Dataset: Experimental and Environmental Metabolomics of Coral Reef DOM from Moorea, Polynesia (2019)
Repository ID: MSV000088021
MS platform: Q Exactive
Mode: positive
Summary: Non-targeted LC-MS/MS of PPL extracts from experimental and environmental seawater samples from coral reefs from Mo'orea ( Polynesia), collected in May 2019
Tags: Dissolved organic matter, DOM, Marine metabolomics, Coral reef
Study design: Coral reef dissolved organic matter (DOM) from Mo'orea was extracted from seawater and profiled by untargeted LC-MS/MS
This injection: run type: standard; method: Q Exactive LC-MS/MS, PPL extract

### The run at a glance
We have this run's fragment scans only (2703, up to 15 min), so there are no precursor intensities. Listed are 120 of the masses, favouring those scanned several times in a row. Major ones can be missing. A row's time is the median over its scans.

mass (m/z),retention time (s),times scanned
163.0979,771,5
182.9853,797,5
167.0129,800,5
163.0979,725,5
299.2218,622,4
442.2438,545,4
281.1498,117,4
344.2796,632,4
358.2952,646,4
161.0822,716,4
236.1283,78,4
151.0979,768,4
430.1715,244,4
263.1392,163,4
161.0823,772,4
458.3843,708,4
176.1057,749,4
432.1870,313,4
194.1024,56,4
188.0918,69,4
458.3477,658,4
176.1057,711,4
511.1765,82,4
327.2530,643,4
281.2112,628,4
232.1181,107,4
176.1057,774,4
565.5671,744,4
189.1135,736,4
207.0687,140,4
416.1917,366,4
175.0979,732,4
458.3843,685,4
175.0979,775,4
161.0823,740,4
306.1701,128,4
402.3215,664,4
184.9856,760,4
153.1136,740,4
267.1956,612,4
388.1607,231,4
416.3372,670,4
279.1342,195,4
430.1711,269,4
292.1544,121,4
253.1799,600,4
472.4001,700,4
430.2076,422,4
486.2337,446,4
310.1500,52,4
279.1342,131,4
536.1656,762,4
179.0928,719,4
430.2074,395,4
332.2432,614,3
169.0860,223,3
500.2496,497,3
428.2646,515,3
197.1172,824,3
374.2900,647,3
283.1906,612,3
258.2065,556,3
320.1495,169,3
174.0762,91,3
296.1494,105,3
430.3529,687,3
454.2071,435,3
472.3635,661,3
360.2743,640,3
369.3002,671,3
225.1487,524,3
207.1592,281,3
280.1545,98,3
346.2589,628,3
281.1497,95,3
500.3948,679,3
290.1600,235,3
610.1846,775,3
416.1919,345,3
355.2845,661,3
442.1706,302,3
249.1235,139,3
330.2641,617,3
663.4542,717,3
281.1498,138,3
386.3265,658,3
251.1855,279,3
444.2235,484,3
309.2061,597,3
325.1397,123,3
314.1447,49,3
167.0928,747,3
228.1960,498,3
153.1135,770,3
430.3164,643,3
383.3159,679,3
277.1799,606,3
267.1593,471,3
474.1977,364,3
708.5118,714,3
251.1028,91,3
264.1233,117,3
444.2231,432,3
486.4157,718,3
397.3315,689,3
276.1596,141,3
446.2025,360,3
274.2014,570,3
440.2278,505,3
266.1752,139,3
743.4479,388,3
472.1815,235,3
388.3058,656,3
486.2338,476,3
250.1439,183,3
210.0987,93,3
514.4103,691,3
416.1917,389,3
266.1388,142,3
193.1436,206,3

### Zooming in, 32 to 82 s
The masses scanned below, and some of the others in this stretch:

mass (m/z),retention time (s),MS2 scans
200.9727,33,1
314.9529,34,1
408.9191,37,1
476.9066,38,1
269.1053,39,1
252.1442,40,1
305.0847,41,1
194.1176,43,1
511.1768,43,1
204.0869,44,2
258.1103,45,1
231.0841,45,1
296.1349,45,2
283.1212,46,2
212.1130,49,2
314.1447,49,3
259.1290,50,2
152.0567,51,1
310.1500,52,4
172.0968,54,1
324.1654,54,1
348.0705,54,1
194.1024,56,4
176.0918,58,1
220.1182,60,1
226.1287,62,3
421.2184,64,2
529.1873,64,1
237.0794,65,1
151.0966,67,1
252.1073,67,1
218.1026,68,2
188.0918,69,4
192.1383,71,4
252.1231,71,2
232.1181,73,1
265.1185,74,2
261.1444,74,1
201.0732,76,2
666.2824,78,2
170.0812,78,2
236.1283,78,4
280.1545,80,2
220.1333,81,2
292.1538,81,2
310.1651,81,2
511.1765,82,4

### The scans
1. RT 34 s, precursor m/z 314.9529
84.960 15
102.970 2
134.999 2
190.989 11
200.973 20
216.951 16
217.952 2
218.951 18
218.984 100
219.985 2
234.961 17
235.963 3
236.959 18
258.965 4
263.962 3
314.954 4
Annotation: Reads as inorganic or metal-containing ion. Confidence 0.80.

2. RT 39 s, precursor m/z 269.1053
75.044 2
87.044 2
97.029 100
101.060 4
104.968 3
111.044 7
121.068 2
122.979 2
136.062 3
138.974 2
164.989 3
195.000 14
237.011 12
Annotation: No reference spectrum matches. Tentative formulas, best first: C10H21O6S+ 0.49. Fragments with one fitting formula: 111.044 C6H7O2+, 97.029 C5H5O2+.

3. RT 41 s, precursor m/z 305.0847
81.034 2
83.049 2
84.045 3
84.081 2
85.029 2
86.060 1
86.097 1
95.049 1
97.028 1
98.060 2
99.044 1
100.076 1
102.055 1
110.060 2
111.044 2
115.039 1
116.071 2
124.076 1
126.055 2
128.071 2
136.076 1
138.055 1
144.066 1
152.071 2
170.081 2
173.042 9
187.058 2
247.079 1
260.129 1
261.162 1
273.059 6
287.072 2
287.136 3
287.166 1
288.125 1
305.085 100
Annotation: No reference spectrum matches. No confident formula. Precursor loses CH4O to 273.059, C5H8O4 to 173.042. Fragments with one fitting formula: 170.081 C8H12NO3+, 152.071 C8H10NO2+, 144.066 C6H10NO3+, 138.055 C7H8NO2+, 128.071 C6H10NO2+, 124.076 C7H10NO+, 116.071 C5H10NO2+, 115.039 C5H7O3+, 111.044 C6H7O2+, 110.060 C6H8NO+, 102.055 C4H8NO2+, 100.076 C5H10NO+, 99.044 C5H7O2+, 98.060 C5H8NO+, 97.028 C5H5O2+, 95.049 C6H7O+, 86.097 C5H12N+, 86.060 C4H8NO+, 85.029 C4H5O2+, 84.081 C5H10N+, 84.045 C4H6NO+, 83.049 C5H7O+, 81.034 C5H5O+. Possible markers: 84.081 (lysine or pipecolate immonium), 84.045 (glutamate or glutamine fragment).

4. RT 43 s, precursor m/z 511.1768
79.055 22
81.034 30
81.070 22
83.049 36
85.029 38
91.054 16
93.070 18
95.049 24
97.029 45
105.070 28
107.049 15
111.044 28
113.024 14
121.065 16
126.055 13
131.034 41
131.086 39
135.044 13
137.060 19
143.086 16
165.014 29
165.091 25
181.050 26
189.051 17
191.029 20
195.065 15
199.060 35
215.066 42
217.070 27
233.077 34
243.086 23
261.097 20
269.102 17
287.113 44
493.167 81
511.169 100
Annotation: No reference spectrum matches. No confident formula. Precursor loses H2O to 493.167. Fragments with one fitting formula: 165.091 C10H13O2+, 137.060 C8H9O2+, 131.086 C10H11+, 131.034 C5H7O4+, 126.055 C6H8NO2+, 121.065 C8H9O+, 113.024 C5H5O3+, 111.044 C6H7O2+, 107.049 C7H7O+, 105.070 C8H9+, 97.029 C5H5O2+, 95.049 C6H7O+, 93.070 C7H9+, 91.054 C7H7+, 85.029 C4H5O2+, 83.049 C5H7O+, 81.070 C6H9+, 81.034 C5H5O+, 79.055 C6H7+. Possible markers: 91.054 (benzyl or tropylium).

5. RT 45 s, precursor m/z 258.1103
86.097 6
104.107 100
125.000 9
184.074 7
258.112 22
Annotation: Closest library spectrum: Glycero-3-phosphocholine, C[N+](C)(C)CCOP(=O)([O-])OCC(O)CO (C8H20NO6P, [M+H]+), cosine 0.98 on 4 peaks; too weak to name it. Tentative formulas, best first: C8H21NO6P+ 0.75; C10H21KNO4+ 0.14. Assuming C8H21NO6P+: fragments: 184.074 C5H15NO4P+, 125.000 C2H6O4P+, 104.107 C5H14NO+, 86.097 C5H12N+.

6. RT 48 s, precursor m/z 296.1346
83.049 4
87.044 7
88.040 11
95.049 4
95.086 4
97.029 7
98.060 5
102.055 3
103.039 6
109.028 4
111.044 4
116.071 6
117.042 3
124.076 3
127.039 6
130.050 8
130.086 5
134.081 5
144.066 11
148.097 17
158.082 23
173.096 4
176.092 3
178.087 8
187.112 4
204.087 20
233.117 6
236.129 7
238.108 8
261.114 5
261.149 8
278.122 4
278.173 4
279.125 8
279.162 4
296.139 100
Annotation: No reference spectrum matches. Tentative formulas, best first: C11H22NO8+ 0.74. If right, neutral C11H21NO8, [M+H]+. Assuming C11H22NO8+: assigned product ions: 204.087 C8H14NO5+, 178.087 C10H12NO2+, 176.092 C7H14NO4+, 158.082 C7H12NO3+, 148.097 C6H14NO3+, 144.066 C6H10NO3+, 134.081 C5H12NO3+, 130.086 C6H12NO2+, 130.050 C5H8NO3+, 127.039 C6H7O3+, 124.076 C7H10NO+, 116.071 C5H10NO2+, 111.044 C6H7O2+, 109.028 C6H5O2+, 103.039 C4H7O3+, 102.055 C4H8NO2+, 98.060 C5H8NO+, 97.029 C5H5O2+, 95.086 C7H11+, 95.049 C6H7O+, 88.040 C3H6NO2+, 87.044 C4H7O2+, 83.049 C5H7O+. Precursor loses C6H10O5 to 134.081, C6H12O6 to 116.071.

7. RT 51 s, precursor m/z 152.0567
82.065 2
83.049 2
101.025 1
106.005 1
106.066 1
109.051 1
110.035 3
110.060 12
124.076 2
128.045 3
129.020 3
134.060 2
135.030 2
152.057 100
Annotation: Ion formula C5H6N5O+; adduct and structure open.

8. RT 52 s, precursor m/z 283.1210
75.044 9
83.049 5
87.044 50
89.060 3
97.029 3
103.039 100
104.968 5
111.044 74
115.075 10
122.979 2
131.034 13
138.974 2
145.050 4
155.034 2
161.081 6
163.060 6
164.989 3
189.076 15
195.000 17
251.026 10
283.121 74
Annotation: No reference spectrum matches. Tentative formulas, best first: C11H23O6S+ 0.64. If right, neutral C11H22O6S, [M+H]+. Assuming C11H23O6S+: peaks explained: 189.076 C8H13O5+, 163.060 C6H11O5+, 161.081 C7H13O4+, 145.050 C6H9O4+, 131.034 C5H7O4+, 115.075 C6H11O2+, 111.044 C6H7O2+, 103.039 C4H7O3+, 87.044 C4H7O2+, 83.049 C5H7O+, 75.044 C3H7O2+.

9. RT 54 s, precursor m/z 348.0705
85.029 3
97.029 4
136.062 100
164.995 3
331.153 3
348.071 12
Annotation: [M+H]+ of C10H14N5O7P, probably adenosine 5'-monophosphate, Nc1ncnc2c1ncn2C1OC(COP(=O)(O)O)C(O)C1O. Confidence 0.78. Class: Purine nucleotides.
Fragment ions:
  348.071 = C10H15N5O7P+ (precursor)
  136.062 = C5H6N5+ protonated adenine
  97.029 = C5H5O2+
Chance of each structure for C10H14N5O7P [M+H]+:
  adenosine 5'-monophosphate, Nc1ncnc2c1ncn2C1OC(COP(=O)(O)O)C(O)C1O (0.78)
  2'-Adenylic acid, Nc1ncnc2c1ncn2C1OC(CO)C(O)C1OP(=O)(O)O (0.05)
  3'-AMP, Nc1ncnc2c1ncn2C1OC(CO)C(OP(=O)(O)O)C1O (0.04)
  7-(5-O-phosphono-ribofuranosyl)-7H-purin-2-amine, N=c1nc2ncn(C3OC(COP(=O)(O)O)C(O)C3O)c2c[nH]1 (0.03)
  none of these (0.10)

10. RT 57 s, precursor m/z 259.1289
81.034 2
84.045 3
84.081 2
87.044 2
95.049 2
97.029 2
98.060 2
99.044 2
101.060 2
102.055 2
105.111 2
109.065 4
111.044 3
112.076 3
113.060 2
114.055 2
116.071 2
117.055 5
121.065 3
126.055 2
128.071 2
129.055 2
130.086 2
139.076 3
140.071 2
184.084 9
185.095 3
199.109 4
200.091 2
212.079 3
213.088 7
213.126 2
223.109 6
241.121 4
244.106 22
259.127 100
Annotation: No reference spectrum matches. No confident formula. Precursor loses C2H6O to 213.088, C2H4O2 to 199.109. Fragments with one fitting formula: 140.071 C7H10NO2+, 139.076 C8H11O2+, 130.086 C6H12NO2+, 129.055 C6H9O3+, 128.071 C6H10NO2+, 126.055 C6H8NO2+, 121.065 C8H9O+, 117.055 C5H9O3+, 116.071 C5H10NO2+, 114.055 C5H8NO2+, 113.060 C6H9O2+, 112.076 C6H10NO+, 111.044 C6H7O2+, 109.065 C7H9O+, 102.055 C4H8NO2+, 101.060 C5H9O2+, 99.044 C5H7O2+, 98.060 C5H8NO+, 97.029 C5H5O2+, 95.049 C6H7O+, 87.044 C4H7O2+, 84.081 C5H10N+, 84.045 C4H6NO+, 81.034 C5H5O+.

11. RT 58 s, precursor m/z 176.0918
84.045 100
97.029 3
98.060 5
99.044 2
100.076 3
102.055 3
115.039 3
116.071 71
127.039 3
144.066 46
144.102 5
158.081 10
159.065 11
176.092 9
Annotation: Tentatively dimethyl 2-aminopentanedioate, COC(=O)CCC(N)C(=O)OC (C7H13NO4, [M+H]+). Confidence 0.70. Class: Carboxylic acids and derivatives.
Fragment ions:
  176.092 = C7H14NO4+ (precursor)
  159.065 = C7H11O4+ loss of NH3
  158.081 = C7H12NO3+ loss of H2O
  144.066 = C6H10NO3+ loss of CH4O
  116.071 = C5H10NO2+ loss of C2H4O2
  98.060 = C5H8NO+ loss of C2H6O3
  84.045 = C4H6NO+ loss of C3H8O3
Chance of each structure for C7H13NO4 [M+H]+:
  dimethyl 2-aminopentanedioate, COC(=O)CCC(N)C(=O)OC (0.70)
  none of these (0.30)

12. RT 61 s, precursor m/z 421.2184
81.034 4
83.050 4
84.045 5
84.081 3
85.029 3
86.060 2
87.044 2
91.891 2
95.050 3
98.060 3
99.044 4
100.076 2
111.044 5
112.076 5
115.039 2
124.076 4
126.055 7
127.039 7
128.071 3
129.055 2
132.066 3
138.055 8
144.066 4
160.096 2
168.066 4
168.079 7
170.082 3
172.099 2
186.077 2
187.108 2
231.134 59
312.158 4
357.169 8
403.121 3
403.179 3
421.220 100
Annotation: Best ion formula, uncertain: C18H33N2O9+. Confidence 0.53.
Fragment ions:
  421.220 = C18H33N2O9+ (precursor)
  231.134 = C10H19N2O4+
  186.077 = C8H12NO4+
  170.082 = C8H12NO3+
  168.079 = C9H12O3+•
  168.066 = C8H10NO3+
  144.066 = C6H10NO3+
  138.055 = C7H8NO2+
  132.066 = C5H10NO3+
  129.055 = C6H9O3+
  128.071 = C6H10NO2+
  127.039 = C6H7O3+
  126.055 = C6H8NO2+
  124.076 = C7H10NO+
  112.076 = C6H10NO+
  111.044 = C6H7O2+
  100.076 = C5H10NO+
  99.044 = C5H7O2+
  98.060 = C5H8NO+
  95.050 = C6H7O+
  85.029 = C4H5O2+
  84.081 = C5H10N+
  84.045 = C4H6NO+
  83.050 = C5H7O+
  81.034 = C5H5O+

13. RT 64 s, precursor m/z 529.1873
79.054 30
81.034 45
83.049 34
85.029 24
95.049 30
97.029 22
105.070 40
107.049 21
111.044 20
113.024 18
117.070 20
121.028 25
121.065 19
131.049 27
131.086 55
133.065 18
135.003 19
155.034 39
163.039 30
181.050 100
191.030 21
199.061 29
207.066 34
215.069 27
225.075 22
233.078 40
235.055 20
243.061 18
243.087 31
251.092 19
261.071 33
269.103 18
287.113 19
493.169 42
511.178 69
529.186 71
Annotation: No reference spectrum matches. No confident formula. Precursor loses H2O to 511.178. Fragments with one fitting formula: 155.034 C7H7O4+, 131.086 C10H11+, 121.065 C8H9O+, 117.070 C9H9+, 113.024 C5H5O3+, 111.044 C6H7O2+, 107.049 C7H7O+, 105.070 C8H9+, 97.029 C5H5O2+, 95.049 C6H7O+, 85.029 C4H5O2+, 83.049 C5H7O+, 81.034 C5H5O+, 79.054 C6H7+.

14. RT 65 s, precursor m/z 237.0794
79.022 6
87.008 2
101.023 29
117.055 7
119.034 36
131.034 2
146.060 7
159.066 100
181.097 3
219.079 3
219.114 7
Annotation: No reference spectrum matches. Tentative formulas, best first: C9H17O5S+ 0.82. If right, neutral C9H16O5S, [M+H]+. Assuming C9H17O5S+: assigned product ions: 159.066 C7H11O4+, 119.034 C4H7O4+, 117.055 C5H9O3+, 101.023 C4H5O3+, 79.022 C2H7OS+.

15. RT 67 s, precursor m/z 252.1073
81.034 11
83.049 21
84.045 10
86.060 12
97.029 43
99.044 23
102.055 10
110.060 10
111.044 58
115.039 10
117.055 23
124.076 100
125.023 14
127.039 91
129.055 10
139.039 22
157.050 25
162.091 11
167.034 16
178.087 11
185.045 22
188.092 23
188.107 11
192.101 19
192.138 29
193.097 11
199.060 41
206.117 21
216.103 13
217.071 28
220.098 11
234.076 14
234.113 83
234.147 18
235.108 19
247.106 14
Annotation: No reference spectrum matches. No confident formula. Precursor loses H2O + NH3 to 217.071, CH2O2 + H2O to 188.092. Fragments with one fitting formula: 129.055 C6H9O3+, 124.076 C7H10NO+, 117.055 C5H9O3+, 115.039 C5H7O3+, 111.044 C6H7O2+, 110.060 C6H8NO+, 102.055 C4H8NO2+, 99.044 C5H7O2+, 97.029 C5H5O2+, 86.060 C4H8NO+, 84.045 C4H6NO+, 83.049 C5H7O+, 81.034 C5H5O+.

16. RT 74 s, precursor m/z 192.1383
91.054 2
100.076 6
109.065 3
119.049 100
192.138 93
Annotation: Ion formula C12H18NO+; adduct and structure open. Confidence 1.00. Class: Benzene and substituted derivatives.
Fragment ions:
  192.138 = C12H18NO+ (precursor)
  119.049 = C8H7O+ loss of C4H11N
  100.076 = C5H10NO+ loss of C7H8

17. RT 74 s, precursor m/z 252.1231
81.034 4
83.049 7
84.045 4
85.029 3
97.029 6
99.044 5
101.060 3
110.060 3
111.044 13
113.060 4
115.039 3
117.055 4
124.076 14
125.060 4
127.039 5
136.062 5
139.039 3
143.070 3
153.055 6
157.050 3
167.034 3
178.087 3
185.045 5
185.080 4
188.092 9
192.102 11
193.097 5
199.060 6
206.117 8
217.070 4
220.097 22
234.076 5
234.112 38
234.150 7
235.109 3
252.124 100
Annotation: Likely formula C13H17NO4 ([M+H]+, ion C13H18NO4+). Confidence 0.89.
Fragment ions:
  252.124 = C13H18NO4+ (precursor)
  234.112 = C13H16NO3+ loss of H2O
  220.097 = C12H14NO3+ loss of CH4O
  206.117 = C12H16NO2+ loss of CH2O2
  192.102 = C11H14NO2+ loss of C2H4O2
  188.092 = C8H14NO4+ loss of C5H4
  178.087 = C10H12NO2+ loss of C3H6O2
  167.034 = C8H7O4+ loss of C5H11N
  157.050 = C7H9O4+ loss of C6H9N
  153.055 = C8H9O3+ loss of C5H9NO
  143.070 = C7H11O3+
  139.039 = C7H7O3+
  127.039 = C6H7O3+
  125.060 = C7H9O2+
  124.076 = C7H10NO+
  117.055 = C5H9O3+
  115.039 = C5H7O3+
  113.060 = C6H9O2+
  111.044 = C6H7O2+
  110.060 = C6H8NO+
  101.060 = C5H9O2+
  99.044 = C5H7O2+
  97.029 = C5H5O2+
  85.029 = C4H5O2+
  84.045 = C4H6NO+
  83.049 = C5H7O+
  81.034 = C5H5O+

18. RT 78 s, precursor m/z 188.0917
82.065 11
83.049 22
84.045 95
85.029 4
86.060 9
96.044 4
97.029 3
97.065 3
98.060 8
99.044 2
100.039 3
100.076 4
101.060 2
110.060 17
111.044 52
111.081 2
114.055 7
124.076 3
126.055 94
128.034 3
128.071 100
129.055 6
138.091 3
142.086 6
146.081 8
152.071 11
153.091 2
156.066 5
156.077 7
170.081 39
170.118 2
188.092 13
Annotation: Ion formula C8H14NO4+; adduct and structure open. Confidence 1.00. Class: Organooxygen compounds.
Fragment ions:
  188.092 = C8H14NO4+ (precursor)
  170.081 = C8H12NO3+ loss of H2O
  156.066 = C7H10NO3+ loss of CH4O
  152.071 = C8H10NO2+ loss of 2 H2O
  146.081 = C6H12NO3+ loss of C2H2O
  142.086 = C7H12NO2+ loss of CH2O2
  129.055 = C6H9O3+ loss of C2H5NO
  128.071 = C6H10NO2+ loss of C2H4O2
  126.055 = C6H8NO2+ loss of C2H6O2
  114.055 = C5H8NO2+ loss of C3H6O2
  111.044 = C6H7O2+ loss of C2H7NO2
  110.060 = C6H8NO+ loss of C2H6O3
  100.076 = C5H10NO+ loss of C3H4O3
  98.060 = C5H8NO+ loss of C3H6O3
  86.060 = C4H8NO+
  85.029 = C4H5O2+
  84.045 = C4H6NO+
  83.049 = C5H7O+
  82.065 = C5H8N+

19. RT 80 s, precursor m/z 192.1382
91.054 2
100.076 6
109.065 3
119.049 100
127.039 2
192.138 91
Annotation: Ion formula C12H18NO+; adduct and structure open. Confidence 1.00. Class: Benzene and substituted derivatives.
Fragment ions:
  192.138 = C12H18NO+ (precursor)
  119.049 = C8H7O+ loss of C4H11N
  100.076 = C5H10NO+ loss of C7H8

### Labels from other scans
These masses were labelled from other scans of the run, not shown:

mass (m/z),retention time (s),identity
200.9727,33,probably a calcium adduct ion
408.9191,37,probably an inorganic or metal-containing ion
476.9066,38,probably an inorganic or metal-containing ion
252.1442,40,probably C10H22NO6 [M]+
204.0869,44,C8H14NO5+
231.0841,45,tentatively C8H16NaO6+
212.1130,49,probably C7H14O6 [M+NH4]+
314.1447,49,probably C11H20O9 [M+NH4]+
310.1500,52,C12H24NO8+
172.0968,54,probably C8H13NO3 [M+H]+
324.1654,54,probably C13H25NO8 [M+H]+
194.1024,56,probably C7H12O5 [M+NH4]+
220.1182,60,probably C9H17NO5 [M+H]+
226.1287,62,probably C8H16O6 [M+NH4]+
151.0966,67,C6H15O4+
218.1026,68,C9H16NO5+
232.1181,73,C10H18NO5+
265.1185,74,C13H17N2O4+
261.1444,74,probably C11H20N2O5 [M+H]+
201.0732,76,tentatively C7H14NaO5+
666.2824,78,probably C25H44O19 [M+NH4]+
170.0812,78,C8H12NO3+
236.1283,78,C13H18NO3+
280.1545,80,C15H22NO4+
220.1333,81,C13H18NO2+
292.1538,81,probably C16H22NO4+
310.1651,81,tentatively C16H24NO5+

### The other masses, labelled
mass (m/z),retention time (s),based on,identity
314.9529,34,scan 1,probably an inorganic or metal-containing ion
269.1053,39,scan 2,unlabelled
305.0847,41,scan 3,unlabelled
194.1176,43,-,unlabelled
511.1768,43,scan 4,unlabelled
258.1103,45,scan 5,unlabelled
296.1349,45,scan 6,unlabelled
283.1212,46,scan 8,unlabelled
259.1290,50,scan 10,unlabelled
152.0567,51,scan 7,probably C5H6N5O+
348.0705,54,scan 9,"likely adenosine 5'-monophosphate, C10H14N5O7P [M+H]+"
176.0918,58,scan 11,"tentatively dimethyl 2-aminopentanedioate, C7H13NO4 [M+H]+"
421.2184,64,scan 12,tentatively C18H33N2O9+
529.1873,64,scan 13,unlabelled
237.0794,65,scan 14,unlabelled
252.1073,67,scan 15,unlabelled
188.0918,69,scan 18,C8H14NO4+
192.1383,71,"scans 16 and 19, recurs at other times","C12H18NO+ (perhaps background, or a peak's tail)"
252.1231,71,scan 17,probably C13H17NO4 [M+H]+
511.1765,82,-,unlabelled